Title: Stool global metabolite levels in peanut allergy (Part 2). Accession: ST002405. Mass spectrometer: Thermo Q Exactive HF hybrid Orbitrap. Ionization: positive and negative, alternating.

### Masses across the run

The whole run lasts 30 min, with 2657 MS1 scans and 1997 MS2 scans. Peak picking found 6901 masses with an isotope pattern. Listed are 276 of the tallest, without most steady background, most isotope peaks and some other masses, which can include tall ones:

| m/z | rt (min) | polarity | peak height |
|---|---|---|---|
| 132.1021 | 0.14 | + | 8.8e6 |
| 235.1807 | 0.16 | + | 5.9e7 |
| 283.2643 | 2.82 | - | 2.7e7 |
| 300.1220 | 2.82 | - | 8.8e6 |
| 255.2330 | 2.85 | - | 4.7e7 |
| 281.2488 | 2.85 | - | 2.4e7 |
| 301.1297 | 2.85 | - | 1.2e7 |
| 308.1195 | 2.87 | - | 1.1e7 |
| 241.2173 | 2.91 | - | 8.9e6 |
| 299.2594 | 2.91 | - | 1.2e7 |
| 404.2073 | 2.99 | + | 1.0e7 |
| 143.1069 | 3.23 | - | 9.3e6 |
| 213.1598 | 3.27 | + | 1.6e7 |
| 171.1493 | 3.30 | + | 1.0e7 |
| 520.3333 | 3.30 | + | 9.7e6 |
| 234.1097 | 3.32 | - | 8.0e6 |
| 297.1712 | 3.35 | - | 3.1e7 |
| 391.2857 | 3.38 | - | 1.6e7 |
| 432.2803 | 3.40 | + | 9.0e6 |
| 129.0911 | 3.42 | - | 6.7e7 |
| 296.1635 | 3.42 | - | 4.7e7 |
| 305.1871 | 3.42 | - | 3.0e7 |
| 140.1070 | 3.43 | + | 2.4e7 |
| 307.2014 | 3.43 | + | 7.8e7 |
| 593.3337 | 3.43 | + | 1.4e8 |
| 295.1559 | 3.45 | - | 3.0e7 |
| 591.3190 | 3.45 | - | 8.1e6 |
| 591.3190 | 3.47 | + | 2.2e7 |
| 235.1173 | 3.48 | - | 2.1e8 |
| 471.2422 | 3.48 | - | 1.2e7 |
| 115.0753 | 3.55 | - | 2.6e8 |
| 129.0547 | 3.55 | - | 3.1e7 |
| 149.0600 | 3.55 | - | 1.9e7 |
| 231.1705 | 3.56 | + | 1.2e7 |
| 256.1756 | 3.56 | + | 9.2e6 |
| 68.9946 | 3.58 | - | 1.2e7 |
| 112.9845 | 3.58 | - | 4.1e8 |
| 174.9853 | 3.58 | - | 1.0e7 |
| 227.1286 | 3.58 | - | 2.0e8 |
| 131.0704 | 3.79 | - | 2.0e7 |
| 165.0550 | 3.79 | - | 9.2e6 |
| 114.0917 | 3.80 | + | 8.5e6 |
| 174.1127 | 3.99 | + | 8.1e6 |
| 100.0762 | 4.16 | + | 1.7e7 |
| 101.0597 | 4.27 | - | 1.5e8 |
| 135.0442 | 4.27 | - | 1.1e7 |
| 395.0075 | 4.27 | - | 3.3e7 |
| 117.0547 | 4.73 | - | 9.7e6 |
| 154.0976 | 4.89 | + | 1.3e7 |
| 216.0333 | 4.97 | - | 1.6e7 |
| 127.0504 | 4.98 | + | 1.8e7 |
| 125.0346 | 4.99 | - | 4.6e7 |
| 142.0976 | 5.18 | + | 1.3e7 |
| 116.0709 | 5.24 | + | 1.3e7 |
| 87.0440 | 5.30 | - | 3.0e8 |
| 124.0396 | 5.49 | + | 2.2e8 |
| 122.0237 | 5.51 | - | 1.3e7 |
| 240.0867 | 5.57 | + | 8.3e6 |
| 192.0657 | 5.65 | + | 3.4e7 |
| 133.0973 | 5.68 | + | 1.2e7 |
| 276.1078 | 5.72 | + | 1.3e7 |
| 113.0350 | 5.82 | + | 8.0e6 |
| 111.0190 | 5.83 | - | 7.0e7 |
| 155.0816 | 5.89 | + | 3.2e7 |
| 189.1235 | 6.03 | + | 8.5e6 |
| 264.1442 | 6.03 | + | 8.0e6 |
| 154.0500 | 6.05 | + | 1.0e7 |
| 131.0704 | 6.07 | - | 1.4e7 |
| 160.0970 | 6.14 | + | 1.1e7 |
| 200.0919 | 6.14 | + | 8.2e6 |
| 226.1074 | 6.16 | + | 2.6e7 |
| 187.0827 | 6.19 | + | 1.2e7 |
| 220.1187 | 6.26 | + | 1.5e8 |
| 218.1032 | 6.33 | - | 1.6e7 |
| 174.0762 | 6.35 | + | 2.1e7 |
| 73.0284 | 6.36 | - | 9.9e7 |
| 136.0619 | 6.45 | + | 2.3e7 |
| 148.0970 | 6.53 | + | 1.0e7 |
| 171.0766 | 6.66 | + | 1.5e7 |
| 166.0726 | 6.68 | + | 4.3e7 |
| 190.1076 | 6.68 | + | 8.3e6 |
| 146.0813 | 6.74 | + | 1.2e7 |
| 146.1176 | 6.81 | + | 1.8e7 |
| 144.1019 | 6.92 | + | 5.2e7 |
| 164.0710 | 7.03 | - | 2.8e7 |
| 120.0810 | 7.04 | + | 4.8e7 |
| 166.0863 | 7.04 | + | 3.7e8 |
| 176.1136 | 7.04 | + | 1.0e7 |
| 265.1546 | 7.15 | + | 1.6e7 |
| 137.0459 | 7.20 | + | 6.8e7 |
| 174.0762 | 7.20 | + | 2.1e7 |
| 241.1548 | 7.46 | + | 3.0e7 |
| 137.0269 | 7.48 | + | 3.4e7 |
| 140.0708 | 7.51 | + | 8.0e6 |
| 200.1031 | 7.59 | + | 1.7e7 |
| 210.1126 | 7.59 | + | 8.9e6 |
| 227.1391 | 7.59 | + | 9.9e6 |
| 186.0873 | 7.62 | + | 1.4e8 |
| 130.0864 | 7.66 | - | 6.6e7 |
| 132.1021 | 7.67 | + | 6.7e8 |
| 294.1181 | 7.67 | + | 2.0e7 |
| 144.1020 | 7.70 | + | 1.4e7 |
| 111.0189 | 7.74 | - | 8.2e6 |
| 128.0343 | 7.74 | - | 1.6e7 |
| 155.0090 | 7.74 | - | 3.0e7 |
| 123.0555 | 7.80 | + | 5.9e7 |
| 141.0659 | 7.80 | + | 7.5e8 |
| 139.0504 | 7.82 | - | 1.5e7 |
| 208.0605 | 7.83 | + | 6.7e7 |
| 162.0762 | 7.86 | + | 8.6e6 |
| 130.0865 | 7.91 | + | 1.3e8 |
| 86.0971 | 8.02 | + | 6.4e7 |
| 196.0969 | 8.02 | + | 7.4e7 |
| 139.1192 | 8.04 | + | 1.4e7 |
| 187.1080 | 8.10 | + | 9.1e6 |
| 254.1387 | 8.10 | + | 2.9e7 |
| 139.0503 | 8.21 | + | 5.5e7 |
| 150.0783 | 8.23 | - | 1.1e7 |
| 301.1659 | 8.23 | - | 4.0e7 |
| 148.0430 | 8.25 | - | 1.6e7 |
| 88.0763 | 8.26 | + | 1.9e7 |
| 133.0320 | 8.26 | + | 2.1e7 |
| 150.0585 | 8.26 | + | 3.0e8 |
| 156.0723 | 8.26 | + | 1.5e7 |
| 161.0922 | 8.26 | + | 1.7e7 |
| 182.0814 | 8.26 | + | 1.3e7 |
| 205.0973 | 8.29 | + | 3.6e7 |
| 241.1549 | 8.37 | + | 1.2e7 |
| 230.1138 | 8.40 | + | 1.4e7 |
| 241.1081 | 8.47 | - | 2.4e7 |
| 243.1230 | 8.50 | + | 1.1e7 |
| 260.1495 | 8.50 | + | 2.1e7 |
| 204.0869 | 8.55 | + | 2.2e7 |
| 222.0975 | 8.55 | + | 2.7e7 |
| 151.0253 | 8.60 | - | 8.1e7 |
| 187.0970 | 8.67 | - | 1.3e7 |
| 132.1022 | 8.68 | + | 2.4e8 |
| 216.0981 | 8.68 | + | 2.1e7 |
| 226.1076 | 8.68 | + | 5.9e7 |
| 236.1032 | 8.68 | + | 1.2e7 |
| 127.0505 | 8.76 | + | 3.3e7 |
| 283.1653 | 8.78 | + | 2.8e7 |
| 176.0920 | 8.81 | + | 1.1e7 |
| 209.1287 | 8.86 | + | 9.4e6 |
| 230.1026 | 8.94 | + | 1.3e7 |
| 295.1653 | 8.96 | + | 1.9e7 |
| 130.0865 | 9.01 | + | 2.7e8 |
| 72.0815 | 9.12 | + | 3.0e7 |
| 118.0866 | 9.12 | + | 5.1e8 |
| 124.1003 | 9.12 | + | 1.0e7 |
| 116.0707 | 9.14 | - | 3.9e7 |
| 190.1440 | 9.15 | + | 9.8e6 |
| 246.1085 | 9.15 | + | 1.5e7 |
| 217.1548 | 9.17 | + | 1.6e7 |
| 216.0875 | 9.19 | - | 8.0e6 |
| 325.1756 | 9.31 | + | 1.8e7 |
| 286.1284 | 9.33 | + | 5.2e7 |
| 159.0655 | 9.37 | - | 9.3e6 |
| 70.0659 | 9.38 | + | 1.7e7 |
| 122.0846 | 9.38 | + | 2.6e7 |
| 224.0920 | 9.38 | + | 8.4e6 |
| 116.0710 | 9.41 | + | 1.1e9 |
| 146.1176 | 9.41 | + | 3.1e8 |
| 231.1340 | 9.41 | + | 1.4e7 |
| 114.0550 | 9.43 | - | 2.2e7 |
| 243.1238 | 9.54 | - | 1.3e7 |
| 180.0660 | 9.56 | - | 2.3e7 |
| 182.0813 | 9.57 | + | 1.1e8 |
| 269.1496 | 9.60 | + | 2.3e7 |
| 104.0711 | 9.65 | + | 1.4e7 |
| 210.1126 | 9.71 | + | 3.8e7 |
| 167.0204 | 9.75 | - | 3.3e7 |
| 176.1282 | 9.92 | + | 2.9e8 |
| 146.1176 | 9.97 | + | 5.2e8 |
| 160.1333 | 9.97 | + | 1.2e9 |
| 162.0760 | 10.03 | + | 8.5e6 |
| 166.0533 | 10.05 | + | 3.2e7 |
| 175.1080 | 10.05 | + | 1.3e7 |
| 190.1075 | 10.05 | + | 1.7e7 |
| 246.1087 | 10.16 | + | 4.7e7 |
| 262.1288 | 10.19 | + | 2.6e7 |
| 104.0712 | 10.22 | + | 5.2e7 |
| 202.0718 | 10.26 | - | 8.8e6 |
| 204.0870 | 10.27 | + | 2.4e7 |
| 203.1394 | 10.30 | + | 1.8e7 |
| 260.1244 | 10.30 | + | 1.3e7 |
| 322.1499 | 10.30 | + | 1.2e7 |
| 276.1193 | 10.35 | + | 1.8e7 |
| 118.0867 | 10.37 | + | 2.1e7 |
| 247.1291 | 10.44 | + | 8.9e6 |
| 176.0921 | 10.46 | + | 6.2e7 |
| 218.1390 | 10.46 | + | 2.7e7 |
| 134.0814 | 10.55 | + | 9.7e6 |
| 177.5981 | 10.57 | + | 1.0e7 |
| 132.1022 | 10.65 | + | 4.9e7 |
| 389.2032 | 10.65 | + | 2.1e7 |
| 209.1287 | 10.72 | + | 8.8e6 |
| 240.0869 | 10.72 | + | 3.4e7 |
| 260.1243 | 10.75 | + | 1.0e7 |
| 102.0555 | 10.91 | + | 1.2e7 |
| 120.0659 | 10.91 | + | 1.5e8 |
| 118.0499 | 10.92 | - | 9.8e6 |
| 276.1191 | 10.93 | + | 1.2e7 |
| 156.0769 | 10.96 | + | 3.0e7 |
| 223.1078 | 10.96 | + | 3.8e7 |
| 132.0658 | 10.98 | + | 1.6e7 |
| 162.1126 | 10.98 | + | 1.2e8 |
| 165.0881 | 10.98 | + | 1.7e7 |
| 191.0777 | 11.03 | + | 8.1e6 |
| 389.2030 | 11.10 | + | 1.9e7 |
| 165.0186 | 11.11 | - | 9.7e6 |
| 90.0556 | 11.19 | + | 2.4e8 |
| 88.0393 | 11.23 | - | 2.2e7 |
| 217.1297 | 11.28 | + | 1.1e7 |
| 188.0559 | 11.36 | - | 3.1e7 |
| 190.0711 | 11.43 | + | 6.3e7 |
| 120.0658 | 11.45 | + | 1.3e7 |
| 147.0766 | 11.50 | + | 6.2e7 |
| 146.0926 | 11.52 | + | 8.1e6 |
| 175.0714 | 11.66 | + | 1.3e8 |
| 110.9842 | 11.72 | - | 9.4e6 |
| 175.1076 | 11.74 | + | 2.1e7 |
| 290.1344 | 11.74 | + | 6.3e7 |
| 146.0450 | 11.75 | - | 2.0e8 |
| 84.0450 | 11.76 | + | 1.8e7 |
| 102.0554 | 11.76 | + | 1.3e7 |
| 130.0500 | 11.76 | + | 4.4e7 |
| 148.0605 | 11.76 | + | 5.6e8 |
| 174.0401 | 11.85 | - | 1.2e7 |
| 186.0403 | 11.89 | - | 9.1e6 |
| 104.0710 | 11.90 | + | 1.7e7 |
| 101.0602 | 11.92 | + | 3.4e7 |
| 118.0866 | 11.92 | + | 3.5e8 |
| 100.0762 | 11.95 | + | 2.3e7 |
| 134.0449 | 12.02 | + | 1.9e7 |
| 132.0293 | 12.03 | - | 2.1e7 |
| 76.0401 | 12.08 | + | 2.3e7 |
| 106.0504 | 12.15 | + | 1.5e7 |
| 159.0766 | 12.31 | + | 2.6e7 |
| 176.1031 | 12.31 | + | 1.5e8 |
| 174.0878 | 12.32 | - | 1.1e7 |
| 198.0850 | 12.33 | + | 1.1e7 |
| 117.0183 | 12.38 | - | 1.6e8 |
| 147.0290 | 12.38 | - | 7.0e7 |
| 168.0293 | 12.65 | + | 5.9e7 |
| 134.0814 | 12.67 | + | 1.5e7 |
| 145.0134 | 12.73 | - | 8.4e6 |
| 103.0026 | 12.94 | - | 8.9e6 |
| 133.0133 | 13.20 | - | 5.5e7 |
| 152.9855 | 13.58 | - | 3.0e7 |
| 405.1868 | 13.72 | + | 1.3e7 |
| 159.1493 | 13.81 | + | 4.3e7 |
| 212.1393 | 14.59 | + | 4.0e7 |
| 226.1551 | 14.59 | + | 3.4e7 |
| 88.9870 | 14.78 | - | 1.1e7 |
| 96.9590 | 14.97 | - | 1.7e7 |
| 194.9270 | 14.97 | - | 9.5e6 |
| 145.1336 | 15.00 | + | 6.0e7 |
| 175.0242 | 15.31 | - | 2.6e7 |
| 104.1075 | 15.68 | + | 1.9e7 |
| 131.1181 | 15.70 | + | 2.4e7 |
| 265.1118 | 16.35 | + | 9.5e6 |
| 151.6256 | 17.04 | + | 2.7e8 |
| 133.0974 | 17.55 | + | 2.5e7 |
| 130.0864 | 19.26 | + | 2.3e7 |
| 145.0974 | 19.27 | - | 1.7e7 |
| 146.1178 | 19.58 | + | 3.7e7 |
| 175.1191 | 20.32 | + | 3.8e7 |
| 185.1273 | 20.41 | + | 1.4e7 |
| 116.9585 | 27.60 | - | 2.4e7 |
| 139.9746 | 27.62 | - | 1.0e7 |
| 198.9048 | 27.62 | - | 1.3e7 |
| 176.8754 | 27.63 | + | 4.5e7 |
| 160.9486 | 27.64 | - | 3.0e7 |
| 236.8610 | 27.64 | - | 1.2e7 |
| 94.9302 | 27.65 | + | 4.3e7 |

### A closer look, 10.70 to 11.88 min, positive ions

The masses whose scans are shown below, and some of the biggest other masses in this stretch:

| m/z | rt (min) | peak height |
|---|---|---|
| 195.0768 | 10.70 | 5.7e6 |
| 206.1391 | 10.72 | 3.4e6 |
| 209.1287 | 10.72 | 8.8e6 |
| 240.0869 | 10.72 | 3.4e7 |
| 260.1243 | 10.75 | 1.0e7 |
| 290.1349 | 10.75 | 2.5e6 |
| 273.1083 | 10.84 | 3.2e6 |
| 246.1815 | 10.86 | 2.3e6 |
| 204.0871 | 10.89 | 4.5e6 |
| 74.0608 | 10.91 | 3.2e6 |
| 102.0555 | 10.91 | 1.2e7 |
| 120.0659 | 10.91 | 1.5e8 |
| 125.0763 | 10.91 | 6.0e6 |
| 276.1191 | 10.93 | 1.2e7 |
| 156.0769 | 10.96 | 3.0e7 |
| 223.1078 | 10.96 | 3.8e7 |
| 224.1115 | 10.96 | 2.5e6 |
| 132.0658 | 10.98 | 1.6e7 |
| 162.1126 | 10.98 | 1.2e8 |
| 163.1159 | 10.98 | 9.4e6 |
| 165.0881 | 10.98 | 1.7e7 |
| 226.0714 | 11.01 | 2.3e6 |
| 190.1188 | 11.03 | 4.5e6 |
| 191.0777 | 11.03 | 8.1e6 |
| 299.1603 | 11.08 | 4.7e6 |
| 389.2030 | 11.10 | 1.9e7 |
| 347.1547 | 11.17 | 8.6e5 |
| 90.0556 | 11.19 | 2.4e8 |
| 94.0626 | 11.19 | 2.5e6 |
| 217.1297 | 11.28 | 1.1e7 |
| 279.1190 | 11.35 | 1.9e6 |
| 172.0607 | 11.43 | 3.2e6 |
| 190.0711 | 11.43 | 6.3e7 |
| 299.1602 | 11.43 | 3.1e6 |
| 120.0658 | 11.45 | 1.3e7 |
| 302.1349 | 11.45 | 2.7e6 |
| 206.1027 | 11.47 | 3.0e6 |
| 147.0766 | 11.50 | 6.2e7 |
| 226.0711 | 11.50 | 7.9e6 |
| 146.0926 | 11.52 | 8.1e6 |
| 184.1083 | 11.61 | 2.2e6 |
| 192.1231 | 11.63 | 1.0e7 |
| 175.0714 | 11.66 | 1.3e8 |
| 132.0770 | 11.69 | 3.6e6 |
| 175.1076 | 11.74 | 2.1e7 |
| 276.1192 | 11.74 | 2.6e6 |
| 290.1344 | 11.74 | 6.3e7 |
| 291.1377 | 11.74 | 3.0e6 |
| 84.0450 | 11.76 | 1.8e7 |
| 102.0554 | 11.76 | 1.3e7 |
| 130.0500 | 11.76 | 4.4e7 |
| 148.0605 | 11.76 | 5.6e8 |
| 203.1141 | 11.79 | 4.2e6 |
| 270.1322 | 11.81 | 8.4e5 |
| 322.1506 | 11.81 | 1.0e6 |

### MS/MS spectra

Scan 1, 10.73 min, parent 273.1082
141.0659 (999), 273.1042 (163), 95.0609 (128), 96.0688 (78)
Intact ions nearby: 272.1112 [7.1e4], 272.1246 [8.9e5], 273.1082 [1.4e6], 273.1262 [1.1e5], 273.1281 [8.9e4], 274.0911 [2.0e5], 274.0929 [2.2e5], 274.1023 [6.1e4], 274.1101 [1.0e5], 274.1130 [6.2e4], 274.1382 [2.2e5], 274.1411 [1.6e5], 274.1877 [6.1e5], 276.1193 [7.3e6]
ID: Ion formula probably C11H17N2O6+.
Peak formulas, by exact mass:
  95.0609 C5H7N2+
  141.0659 C6H9N2O2+

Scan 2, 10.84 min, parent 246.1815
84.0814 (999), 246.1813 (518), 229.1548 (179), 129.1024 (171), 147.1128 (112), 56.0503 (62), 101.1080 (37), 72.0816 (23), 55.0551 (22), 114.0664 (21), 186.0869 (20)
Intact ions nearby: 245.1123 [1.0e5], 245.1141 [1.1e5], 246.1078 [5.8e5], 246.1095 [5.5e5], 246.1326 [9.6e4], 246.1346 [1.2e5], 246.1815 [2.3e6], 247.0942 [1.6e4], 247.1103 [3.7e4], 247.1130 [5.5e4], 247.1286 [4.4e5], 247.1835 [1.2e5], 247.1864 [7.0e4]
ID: Ion C11H24N3O3+, likely [M+H]+ of C11H23N3O3; structure open. Likely class: Carboxylic acids and derivatives.
Peak formulas, by exact mass:
  56.0503 C3H6N+
  84.0814 C5H10N+
  129.1024 C6H13N2O+
  147.1128 C6H15N2O2+ (loss of C5H9NO)
  229.1548 C11H21N2O3+ (loss of NH3)
  246.1813 C11H24N3O3+ (precursor)

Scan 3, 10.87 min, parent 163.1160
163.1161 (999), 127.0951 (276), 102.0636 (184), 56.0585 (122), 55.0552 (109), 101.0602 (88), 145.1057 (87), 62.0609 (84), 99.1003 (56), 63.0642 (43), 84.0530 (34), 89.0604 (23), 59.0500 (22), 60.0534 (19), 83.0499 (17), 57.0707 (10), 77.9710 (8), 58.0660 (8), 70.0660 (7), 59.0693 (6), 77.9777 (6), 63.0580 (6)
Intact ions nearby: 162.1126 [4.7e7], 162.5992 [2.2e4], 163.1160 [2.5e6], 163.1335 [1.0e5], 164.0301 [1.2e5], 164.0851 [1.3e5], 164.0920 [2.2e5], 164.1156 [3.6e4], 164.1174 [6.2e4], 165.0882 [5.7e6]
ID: Ion formula probably C7H16NO3+. The selected precursor is its M+1 isotope peak.

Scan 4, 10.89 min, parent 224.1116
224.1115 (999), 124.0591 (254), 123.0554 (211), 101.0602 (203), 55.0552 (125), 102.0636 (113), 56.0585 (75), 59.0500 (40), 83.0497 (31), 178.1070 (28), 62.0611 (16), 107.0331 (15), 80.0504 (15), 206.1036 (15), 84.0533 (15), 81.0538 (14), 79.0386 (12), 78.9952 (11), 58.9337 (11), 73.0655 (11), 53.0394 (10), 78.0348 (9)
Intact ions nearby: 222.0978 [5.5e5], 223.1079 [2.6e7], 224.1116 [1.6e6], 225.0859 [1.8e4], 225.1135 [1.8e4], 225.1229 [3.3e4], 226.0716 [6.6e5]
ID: Ion C11H15N2O3+, likely [M]+ of C11H15N2O3; structure open. The selected precursor is its M+1 isotope peak.

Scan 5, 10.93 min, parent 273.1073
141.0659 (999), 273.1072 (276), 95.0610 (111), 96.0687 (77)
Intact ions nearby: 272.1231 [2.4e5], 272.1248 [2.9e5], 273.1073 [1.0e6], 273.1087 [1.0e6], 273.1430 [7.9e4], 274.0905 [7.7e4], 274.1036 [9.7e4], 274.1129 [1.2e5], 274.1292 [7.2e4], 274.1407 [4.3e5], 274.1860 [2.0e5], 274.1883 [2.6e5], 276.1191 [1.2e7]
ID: Ion formula probably C11H17N2O6+. The spectrum may be mixed.
Peak formulas, by exact mass:
  95.0610 C5H7N2+
  141.0659 C6H9N2O2+
  273.1072 C11H17N2O6+ (precursor)

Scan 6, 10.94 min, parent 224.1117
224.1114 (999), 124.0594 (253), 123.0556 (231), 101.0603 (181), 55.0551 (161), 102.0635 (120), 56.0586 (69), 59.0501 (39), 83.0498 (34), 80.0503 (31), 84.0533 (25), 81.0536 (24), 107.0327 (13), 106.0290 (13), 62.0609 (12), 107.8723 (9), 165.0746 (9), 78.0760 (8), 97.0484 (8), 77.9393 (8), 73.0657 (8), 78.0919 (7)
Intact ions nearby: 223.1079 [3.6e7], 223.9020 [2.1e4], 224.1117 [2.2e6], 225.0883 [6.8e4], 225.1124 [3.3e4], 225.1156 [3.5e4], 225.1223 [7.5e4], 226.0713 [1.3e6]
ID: Ion C11H15N2O3+, likely [M]+ of C11H15N2O3; structure open. The selected precursor is its M+1 isotope peak.

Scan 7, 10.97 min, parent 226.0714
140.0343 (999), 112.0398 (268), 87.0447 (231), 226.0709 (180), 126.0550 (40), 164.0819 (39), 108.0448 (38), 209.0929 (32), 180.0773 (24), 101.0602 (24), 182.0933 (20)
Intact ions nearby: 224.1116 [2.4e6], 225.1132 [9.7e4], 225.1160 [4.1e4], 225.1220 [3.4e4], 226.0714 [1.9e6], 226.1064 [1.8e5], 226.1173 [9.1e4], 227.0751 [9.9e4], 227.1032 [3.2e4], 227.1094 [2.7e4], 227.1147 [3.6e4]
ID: Ion C10H12NO5+, likely [M+H]+ of C10H11NO5; structure open. Likely class: Pyridines and derivatives.
Possible structures for C10H11NO5 [M+H]+ (probability):
  O=C(O)CCCOC(=O)c1cccnc1O (in silico) (0.14)
  other (0.86)
Peak formulas, by exact mass:
  87.0447 C4H7O2+
  112.0398 C5H6NO2+
  126.0550 C6H8NO2+
  140.0343 C6H6NO3+ (loss of C4H6O2)
  226.0709 C10H12NO5+ (precursor)

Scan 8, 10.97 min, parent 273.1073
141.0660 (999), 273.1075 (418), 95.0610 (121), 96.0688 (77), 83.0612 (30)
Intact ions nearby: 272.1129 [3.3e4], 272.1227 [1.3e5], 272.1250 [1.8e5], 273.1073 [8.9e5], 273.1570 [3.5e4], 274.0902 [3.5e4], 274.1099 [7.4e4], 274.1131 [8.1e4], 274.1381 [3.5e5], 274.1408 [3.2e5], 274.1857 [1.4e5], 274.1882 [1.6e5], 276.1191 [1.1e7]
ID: Ion formula probably C11H17N2O6+.
Peak formulas, by exact mass:
  95.0610 C5H7N2+
  141.0660 C6H9N2O2+
  273.1075 C11H17N2O6+ (precursor)

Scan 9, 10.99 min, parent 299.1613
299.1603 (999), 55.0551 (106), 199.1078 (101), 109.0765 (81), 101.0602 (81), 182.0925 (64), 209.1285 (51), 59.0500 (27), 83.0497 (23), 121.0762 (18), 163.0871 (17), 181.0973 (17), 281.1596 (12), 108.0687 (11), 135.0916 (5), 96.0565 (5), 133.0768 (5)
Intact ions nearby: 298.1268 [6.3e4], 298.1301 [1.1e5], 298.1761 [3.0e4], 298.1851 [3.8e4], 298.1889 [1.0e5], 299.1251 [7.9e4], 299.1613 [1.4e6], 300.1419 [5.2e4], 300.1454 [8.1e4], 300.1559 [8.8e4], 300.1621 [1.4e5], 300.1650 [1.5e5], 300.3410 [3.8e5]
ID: Small ions: 135.0916 C8H11N2+, 121.0762 C7H9N2+, 109.0765 C6H9N2+, 101.0602 C5H9O2+, 83.0497 C5H7O+, 59.0500 C3H7O+, 55.0551 C4H7+. Tentative formulas, best first: C14H23N2O5+, score 0.26. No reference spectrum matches.

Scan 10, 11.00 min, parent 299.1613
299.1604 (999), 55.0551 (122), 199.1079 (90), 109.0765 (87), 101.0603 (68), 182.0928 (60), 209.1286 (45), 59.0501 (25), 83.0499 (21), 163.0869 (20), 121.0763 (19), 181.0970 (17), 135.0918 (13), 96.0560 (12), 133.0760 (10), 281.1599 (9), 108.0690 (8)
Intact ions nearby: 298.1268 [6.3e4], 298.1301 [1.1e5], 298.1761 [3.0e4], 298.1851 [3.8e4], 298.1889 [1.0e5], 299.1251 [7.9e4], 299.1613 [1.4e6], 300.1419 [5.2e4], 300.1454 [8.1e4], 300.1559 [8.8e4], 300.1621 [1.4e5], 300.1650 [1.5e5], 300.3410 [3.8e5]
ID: Small ions: 135.0918 C8H11N2+, 133.0760 C8H9N2+, 121.0763 C7H9N2+, 109.0765 C6H9N2+, 101.0603 C5H9O2+, 83.0499 C5H7O+. No formula scored well. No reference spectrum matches.

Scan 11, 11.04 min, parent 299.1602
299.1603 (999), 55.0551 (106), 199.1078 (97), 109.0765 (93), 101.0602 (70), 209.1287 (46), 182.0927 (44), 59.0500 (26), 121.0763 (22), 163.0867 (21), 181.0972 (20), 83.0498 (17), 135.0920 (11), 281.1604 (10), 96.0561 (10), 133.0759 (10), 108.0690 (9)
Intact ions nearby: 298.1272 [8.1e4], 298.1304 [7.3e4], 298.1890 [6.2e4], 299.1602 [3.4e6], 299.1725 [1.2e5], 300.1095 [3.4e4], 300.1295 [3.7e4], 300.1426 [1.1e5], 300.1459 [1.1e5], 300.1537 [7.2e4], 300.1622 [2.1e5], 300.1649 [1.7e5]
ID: Tentative formulas, best first: C14H23N2O5+, score 0.87. The first would be C14H22N2O5 as [M+H]+. If C14H23N2O5+: fragment formulas: 209.1287 C11H17N2O2+, 199.1078 C9H15N2O3+, 181.0972 C9H13N2O2+, 163.0867 C9H11N2O+, 135.0920 C8H11N2+, 133.0759 C8H9N2+, 121.0763 C7H9N2+, 109.0765 C6H9N2+, 101.0602 C5H9O2+, 83.0498 C5H7O+, 59.0500 C3H7O+, 55.0551 C4H7+. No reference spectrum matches.

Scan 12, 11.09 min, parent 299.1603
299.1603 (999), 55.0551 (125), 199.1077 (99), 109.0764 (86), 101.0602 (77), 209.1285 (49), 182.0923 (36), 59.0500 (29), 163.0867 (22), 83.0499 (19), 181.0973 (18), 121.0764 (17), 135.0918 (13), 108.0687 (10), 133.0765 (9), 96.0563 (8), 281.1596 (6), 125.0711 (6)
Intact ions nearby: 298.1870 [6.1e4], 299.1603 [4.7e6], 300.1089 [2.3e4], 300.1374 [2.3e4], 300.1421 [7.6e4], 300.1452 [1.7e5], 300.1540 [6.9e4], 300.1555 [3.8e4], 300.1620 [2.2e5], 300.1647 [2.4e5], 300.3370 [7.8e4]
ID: Level 4: C14H22N2O5 | [M+H]+.
Peak formulas, by exact mass:
  55.0551 C4H7+
  59.0500 C3H7O+
  83.0499 C5H7O+
  101.0602 C5H9O2+
  109.0764 C6H9N2+
  121.0764 C7H9N2+
  125.0711 C6H9N2O+
  133.0765 C8H9N2+
  135.0918 C8H11N2+
  163.0867 C9H11N2O+
  181.0973 C9H13N2O2+
  199.1077 C9H15N2O3+
  209.1285 C11H17N2O2+ (loss of C3H6O3)
  299.1603 C14H23N2O5+ (precursor)

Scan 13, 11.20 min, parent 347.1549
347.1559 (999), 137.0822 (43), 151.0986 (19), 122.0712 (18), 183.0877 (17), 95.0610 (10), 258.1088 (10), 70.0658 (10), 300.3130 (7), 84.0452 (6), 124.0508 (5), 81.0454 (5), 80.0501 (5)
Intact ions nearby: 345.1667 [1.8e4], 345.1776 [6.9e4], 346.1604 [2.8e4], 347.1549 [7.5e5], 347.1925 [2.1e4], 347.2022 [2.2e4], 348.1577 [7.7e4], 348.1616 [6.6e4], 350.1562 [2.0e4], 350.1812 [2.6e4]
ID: Small ions: 124.0508 C5H6N3O+, 122.0712 C6H8N3+, 95.0610 C5H7N2+, 84.0452 C4H6NO+, 81.0454 C4H5N2+, 80.0501 C5H6N+, 70.0658 C4H8N+. Commonly read as 70.0658 (proline immonium), though other structures fit. Tentative formulas, best first: C13H23N4O7+, score 0.11. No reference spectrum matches.

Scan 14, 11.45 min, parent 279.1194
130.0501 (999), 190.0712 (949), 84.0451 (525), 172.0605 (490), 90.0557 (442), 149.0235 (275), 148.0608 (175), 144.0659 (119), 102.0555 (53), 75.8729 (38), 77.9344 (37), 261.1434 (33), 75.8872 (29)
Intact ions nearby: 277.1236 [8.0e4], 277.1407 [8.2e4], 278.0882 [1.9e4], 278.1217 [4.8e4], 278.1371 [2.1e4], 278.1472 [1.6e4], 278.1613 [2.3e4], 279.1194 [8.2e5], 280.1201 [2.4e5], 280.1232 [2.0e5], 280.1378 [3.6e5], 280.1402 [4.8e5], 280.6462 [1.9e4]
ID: Small ions: 144.0659 C6H10NO3+, 130.0501 C5H8NO3+, 102.0555 C4H8NO2+, 90.0557 C3H8NO2+, 84.0451 C4H6NO+. Commonly read as 84.0451 (glutamate or glutamine fragment), though other structures fit. No formula scored well. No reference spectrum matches.

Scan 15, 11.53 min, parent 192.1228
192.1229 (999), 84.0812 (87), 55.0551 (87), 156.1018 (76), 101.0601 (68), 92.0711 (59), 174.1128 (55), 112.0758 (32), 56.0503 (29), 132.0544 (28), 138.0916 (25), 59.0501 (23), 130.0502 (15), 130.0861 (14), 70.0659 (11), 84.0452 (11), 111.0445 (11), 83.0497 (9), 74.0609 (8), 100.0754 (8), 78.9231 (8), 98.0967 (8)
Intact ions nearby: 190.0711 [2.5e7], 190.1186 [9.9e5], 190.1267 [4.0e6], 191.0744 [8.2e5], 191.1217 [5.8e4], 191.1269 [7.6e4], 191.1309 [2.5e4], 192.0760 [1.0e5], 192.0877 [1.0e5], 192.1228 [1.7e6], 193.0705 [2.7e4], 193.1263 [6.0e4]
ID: Ion C8H18NO4+, likely [M+H]+ of C8H17NO4; structure open.
Possible structures for C8H17NO4 [M+H]+ (probability):
  5-(2,3-dihydroxypropylamino)pentanoic acid, O=C(O)CCCCNCC(O)CO (0.45)
  CC(NCCCCC(=O)O)C(O)O (in silico) (0.05)
  other (0.50)
Peak formulas, by exact mass:
  55.0551 C4H7+
  56.0503 C3H6N+
  59.0501 C3H7O+
  70.0659 C4H8N+
  74.0609 C3H8NO+
  83.0497 C5H7O+
  84.0452 C4H6NO+
  84.0812 C5H10N+
  92.0711 C3H10NO2+
  98.0967 C6H12N+ (loss of C2H6O4)
  100.0754 C5H10NO+ (loss of C3H8O3)
  101.0601 C5H9O2+ (loss of C3H9NO2)
  111.0445 C6H7O2+
  112.0758 C6H10NO+
  130.0502 C5H8NO3+
  130.0861 C6H12NO2+ (loss of C2H6O2)
  138.0916 C8H12NO+ (loss of 3 H2O)
  156.1018 C8H14NO2+ (loss of 2 H2O)
  174.1128 C8H16NO3+ (loss of H2O)
  192.1229 C8H18NO4+ (precursor)

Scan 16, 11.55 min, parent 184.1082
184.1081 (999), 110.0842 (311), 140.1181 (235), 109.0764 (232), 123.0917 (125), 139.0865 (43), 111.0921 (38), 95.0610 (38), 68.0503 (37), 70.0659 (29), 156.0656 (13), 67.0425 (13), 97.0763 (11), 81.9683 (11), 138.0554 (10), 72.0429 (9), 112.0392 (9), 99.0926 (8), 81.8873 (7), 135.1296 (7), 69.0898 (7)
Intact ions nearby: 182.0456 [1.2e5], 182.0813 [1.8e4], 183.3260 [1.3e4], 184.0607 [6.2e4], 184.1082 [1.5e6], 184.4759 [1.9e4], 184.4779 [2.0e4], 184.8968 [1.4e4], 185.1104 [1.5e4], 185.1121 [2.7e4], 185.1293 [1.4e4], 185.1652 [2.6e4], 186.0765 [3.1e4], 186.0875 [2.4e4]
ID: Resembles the [M+H]+ spectrum of 1-Methyl-L-histidine (Cn1cnc(CC(N)C(=O)O)c1, m/z 170.0924); the precursor differs by +CH2. 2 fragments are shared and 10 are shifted. That gives C8H13N3O2 ([M+H]+). Likely change: one more CH2 (methylated form or homolog). The scaffold is a hypothesis.
Peak formulas, by exact mass:
  68.0503 C4H6N+
  70.0659 C4H8N+
  95.0610 C5H7N2+ (loss of C3H7NO2)
  97.0763 C5H9N2+ (loss of C3H5NO2)
  99.0926 C5H11N2+ (loss of C3H3NO2)
  109.0764 C6H9N2+ (loss of C2H5NO2)
  111.0921 C6H11N2+ (loss of C2H3NO2)
  112.0392 C5H6NO2+ (loss of C3H8N2)
  123.0917 C7H11N2+ (loss of CH3NO2)
  139.0865 C7H11N2O+ (loss of CH3NO)
  140.1181 C7H14N3+ (loss of CO2)
  184.1081 C8H14N3O2+ (precursor)

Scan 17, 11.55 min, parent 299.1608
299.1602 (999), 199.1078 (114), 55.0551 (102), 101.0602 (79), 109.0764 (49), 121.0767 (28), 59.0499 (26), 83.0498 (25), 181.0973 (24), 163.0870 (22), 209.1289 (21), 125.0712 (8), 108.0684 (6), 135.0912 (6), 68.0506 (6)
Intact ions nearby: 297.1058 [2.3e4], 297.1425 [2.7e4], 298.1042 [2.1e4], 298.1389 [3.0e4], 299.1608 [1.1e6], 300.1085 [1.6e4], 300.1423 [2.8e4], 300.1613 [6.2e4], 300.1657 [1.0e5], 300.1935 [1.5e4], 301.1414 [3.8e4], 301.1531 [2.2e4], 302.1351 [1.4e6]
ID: Tentative formulas, best first: C14H23N2O5+, score 0.89. The first would be C14H22N2O5 as [M+H]+. If C14H23N2O5+: fragment formulas: 209.1289 C11H17N2O2+, 199.1078 C9H15N2O3+, 181.0973 C9H13N2O2+, 163.0870 C9H11N2O+, 135.0912 C8H11N2+, 125.0712 C6H9N2O+, 121.0767 C7H9N2+, 109.0764 C6H9N2+, 101.0602 C5H9O2+, 83.0498 C5H7O+, 68.0506 C4H6N+, 59.0499 C3H7O+, 55.0551 C4H7+. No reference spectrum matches.

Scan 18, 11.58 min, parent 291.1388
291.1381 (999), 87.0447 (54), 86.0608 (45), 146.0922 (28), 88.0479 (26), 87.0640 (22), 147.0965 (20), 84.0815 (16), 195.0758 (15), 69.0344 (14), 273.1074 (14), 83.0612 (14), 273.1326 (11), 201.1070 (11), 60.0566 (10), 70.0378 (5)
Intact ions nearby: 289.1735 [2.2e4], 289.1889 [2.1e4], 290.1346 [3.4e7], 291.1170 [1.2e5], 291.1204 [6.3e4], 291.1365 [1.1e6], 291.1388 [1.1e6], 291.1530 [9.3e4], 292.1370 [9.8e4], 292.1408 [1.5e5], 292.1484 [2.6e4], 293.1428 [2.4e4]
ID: Ion formula probably C11H20N3O6+. The selected precursor is its M+1 isotope peak. The spectrum may be mixed.

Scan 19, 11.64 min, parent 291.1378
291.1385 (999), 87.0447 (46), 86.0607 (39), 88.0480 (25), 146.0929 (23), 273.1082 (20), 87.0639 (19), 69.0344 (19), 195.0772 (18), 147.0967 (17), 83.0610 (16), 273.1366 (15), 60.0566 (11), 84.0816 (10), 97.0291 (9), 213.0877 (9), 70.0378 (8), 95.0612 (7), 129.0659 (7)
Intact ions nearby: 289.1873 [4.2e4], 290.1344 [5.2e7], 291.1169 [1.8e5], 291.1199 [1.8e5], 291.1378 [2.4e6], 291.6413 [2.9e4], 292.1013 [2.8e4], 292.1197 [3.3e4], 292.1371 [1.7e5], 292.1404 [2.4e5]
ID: Small ions: 129.0659 C5H9N2O2+, 97.0291 C5H5O2+, 95.0612 C5H7N2+, 87.0447 C4H7O2+, 86.0607 C4H8NO+, 84.0816 C5H10N+, 83.0610 C4H7N2+, 69.0344 C4H5O+. Commonly read as 84.0816 (lysine or pipecolate immonium), though other structures fit. No formula scored well. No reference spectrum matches.

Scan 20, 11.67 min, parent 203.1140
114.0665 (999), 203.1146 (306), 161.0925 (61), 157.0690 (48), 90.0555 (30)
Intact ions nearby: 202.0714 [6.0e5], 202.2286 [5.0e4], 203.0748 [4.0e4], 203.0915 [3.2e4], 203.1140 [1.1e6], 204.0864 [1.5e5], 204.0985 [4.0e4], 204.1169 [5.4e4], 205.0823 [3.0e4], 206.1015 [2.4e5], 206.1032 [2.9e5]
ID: Composition C7H15N4O3+; not identified further. Likely class: Carboxylic acids and derivatives.
Peak formulas, by exact mass:
  114.0665 C4H8N3O+ (loss of C3H7NO2)
  161.0925 C6H13N2O3+ (loss of CH2N2)
  203.1146 C7H15N4O3+ (precursor)

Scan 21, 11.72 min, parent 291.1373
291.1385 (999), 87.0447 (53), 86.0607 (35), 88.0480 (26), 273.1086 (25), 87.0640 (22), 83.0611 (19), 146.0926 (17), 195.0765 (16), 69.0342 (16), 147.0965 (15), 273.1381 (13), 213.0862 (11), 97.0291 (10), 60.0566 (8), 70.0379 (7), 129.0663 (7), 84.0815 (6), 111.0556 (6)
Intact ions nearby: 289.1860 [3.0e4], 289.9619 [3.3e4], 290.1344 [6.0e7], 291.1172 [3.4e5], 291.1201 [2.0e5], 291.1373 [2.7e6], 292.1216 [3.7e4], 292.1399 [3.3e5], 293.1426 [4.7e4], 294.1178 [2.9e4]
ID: Small ions: 129.0663 C5H9N2O2+, 111.0556 C5H7N2O+, 97.0291 C5H5O2+, 87.0447 C4H7O2+, 86.0607 C4H8NO+, 84.0815 C5H10N+, 83.0611 C4H7N2+, 69.0342 C4H5O+. No formula scored well. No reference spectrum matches.

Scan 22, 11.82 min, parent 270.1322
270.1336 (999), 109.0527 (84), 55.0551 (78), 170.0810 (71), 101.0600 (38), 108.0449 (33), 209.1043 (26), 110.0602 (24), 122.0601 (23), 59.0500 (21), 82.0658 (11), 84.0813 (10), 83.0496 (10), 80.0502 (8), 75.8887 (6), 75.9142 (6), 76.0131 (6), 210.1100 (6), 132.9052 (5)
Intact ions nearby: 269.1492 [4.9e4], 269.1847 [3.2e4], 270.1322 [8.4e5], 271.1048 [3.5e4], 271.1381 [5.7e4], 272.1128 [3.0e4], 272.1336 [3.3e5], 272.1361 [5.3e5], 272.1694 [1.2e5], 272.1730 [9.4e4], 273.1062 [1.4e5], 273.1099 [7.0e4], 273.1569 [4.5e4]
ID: Ion formula probably C13H20NO5+.
Peak formulas, by exact mass:
  55.0551 C4H7+
  59.0500 C3H7O+
  80.0502 C5H6N+
  82.0658 C5H8N+
  83.0496 C5H7O+
  84.0813 C5H10N+
  101.0600 C5H9O2+
  108.0449 C6H6NO+
  109.0527 C6H7NO+•
  110.0602 C6H8NO+
  122.0601 C7H8NO+
  170.0810 C8H12NO3+
  209.1043 C11H15NO3+•
  270.1336 C13H20NO5+ (precursor)

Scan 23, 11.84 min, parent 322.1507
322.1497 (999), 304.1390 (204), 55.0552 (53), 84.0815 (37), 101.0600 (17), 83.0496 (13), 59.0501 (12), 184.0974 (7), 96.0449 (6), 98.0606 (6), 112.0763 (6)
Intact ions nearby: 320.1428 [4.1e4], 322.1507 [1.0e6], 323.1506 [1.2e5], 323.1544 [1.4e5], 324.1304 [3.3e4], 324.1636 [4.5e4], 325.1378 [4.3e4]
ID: Ion C13H24NO8+, likely [M+H]+ of C13H23NO8; structure open.
Peak formulas, by exact mass:
  55.0552 C4H7+
  59.0501 C3H7O+
  83.0496 C5H7O+
  84.0815 C5H10N+
  101.0600 C5H9O2+
  304.1390 C13H22NO7+ (loss of H2O)
  322.1497 C13H24NO8+ (precursor)

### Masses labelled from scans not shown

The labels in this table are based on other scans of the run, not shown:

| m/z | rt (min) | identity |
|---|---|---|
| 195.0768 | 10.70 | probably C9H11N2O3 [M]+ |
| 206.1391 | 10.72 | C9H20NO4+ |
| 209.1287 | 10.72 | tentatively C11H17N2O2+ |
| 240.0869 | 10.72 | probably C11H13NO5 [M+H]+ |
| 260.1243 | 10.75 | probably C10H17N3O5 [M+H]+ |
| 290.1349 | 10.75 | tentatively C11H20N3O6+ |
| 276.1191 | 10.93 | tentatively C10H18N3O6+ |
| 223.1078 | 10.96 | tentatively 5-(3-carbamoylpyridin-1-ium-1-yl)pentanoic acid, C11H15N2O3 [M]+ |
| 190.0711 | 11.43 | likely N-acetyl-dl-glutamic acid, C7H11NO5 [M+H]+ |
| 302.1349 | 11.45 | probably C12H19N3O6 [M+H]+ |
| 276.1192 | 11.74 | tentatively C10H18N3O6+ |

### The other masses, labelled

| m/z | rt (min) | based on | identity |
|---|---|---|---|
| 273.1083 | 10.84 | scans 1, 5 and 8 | tentatively C11H17N2O6+ |
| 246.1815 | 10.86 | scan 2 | probably C11H23N3O3 [M+H]+ |
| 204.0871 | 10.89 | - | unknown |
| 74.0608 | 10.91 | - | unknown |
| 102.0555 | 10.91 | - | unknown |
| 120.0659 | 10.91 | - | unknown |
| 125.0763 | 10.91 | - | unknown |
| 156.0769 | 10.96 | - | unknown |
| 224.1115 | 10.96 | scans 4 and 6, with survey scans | probably an isotope peak of 223.1078 |
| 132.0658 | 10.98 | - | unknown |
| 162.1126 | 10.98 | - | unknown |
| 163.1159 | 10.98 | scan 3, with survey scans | probably an isotope peak of 162.1126 |
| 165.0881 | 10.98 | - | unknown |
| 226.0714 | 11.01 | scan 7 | probably C10H11NO5 [M+H]+ |
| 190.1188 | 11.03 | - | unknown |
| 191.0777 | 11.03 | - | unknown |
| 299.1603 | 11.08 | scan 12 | probably C14H22N2O5 [M+H]+ |
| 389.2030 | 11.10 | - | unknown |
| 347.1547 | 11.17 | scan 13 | unknown |
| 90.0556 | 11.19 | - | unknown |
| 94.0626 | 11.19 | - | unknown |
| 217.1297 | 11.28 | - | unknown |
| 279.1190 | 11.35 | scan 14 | unknown |
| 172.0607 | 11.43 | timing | probably [M+H-H2O]+ of the molecule that gives 190.0711 (likely N-acetyl-dl-glutamic acid) |
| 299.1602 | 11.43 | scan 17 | unknown |
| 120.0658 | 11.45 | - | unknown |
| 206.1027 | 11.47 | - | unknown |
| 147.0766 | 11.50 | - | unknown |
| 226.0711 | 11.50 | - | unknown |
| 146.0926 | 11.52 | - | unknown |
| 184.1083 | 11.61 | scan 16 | probably C8H13N3O2 [M+H]+ |
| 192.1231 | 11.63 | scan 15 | probably C8H17NO4 [M+H]+ |
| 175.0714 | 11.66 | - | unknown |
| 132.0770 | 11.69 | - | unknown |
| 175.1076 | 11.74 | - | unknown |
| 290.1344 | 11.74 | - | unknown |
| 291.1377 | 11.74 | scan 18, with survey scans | probably an isotope peak of 290.1344 |
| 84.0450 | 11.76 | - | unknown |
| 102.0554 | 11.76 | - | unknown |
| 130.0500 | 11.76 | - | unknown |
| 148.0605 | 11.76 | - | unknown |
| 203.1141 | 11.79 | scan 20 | C7H15N4O3+ |
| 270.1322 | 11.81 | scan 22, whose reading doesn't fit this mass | unknown |
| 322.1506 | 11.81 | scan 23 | probably C13H23NO8 [M+H]+ |

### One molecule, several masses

- At 11.43 min, 2 masses probably come from one molecule, likely N-acetyl-dl-glutamic acid (C7H11NO5): 190.0711 [M+H]+ and 172.0607 [M+H-H2O]+.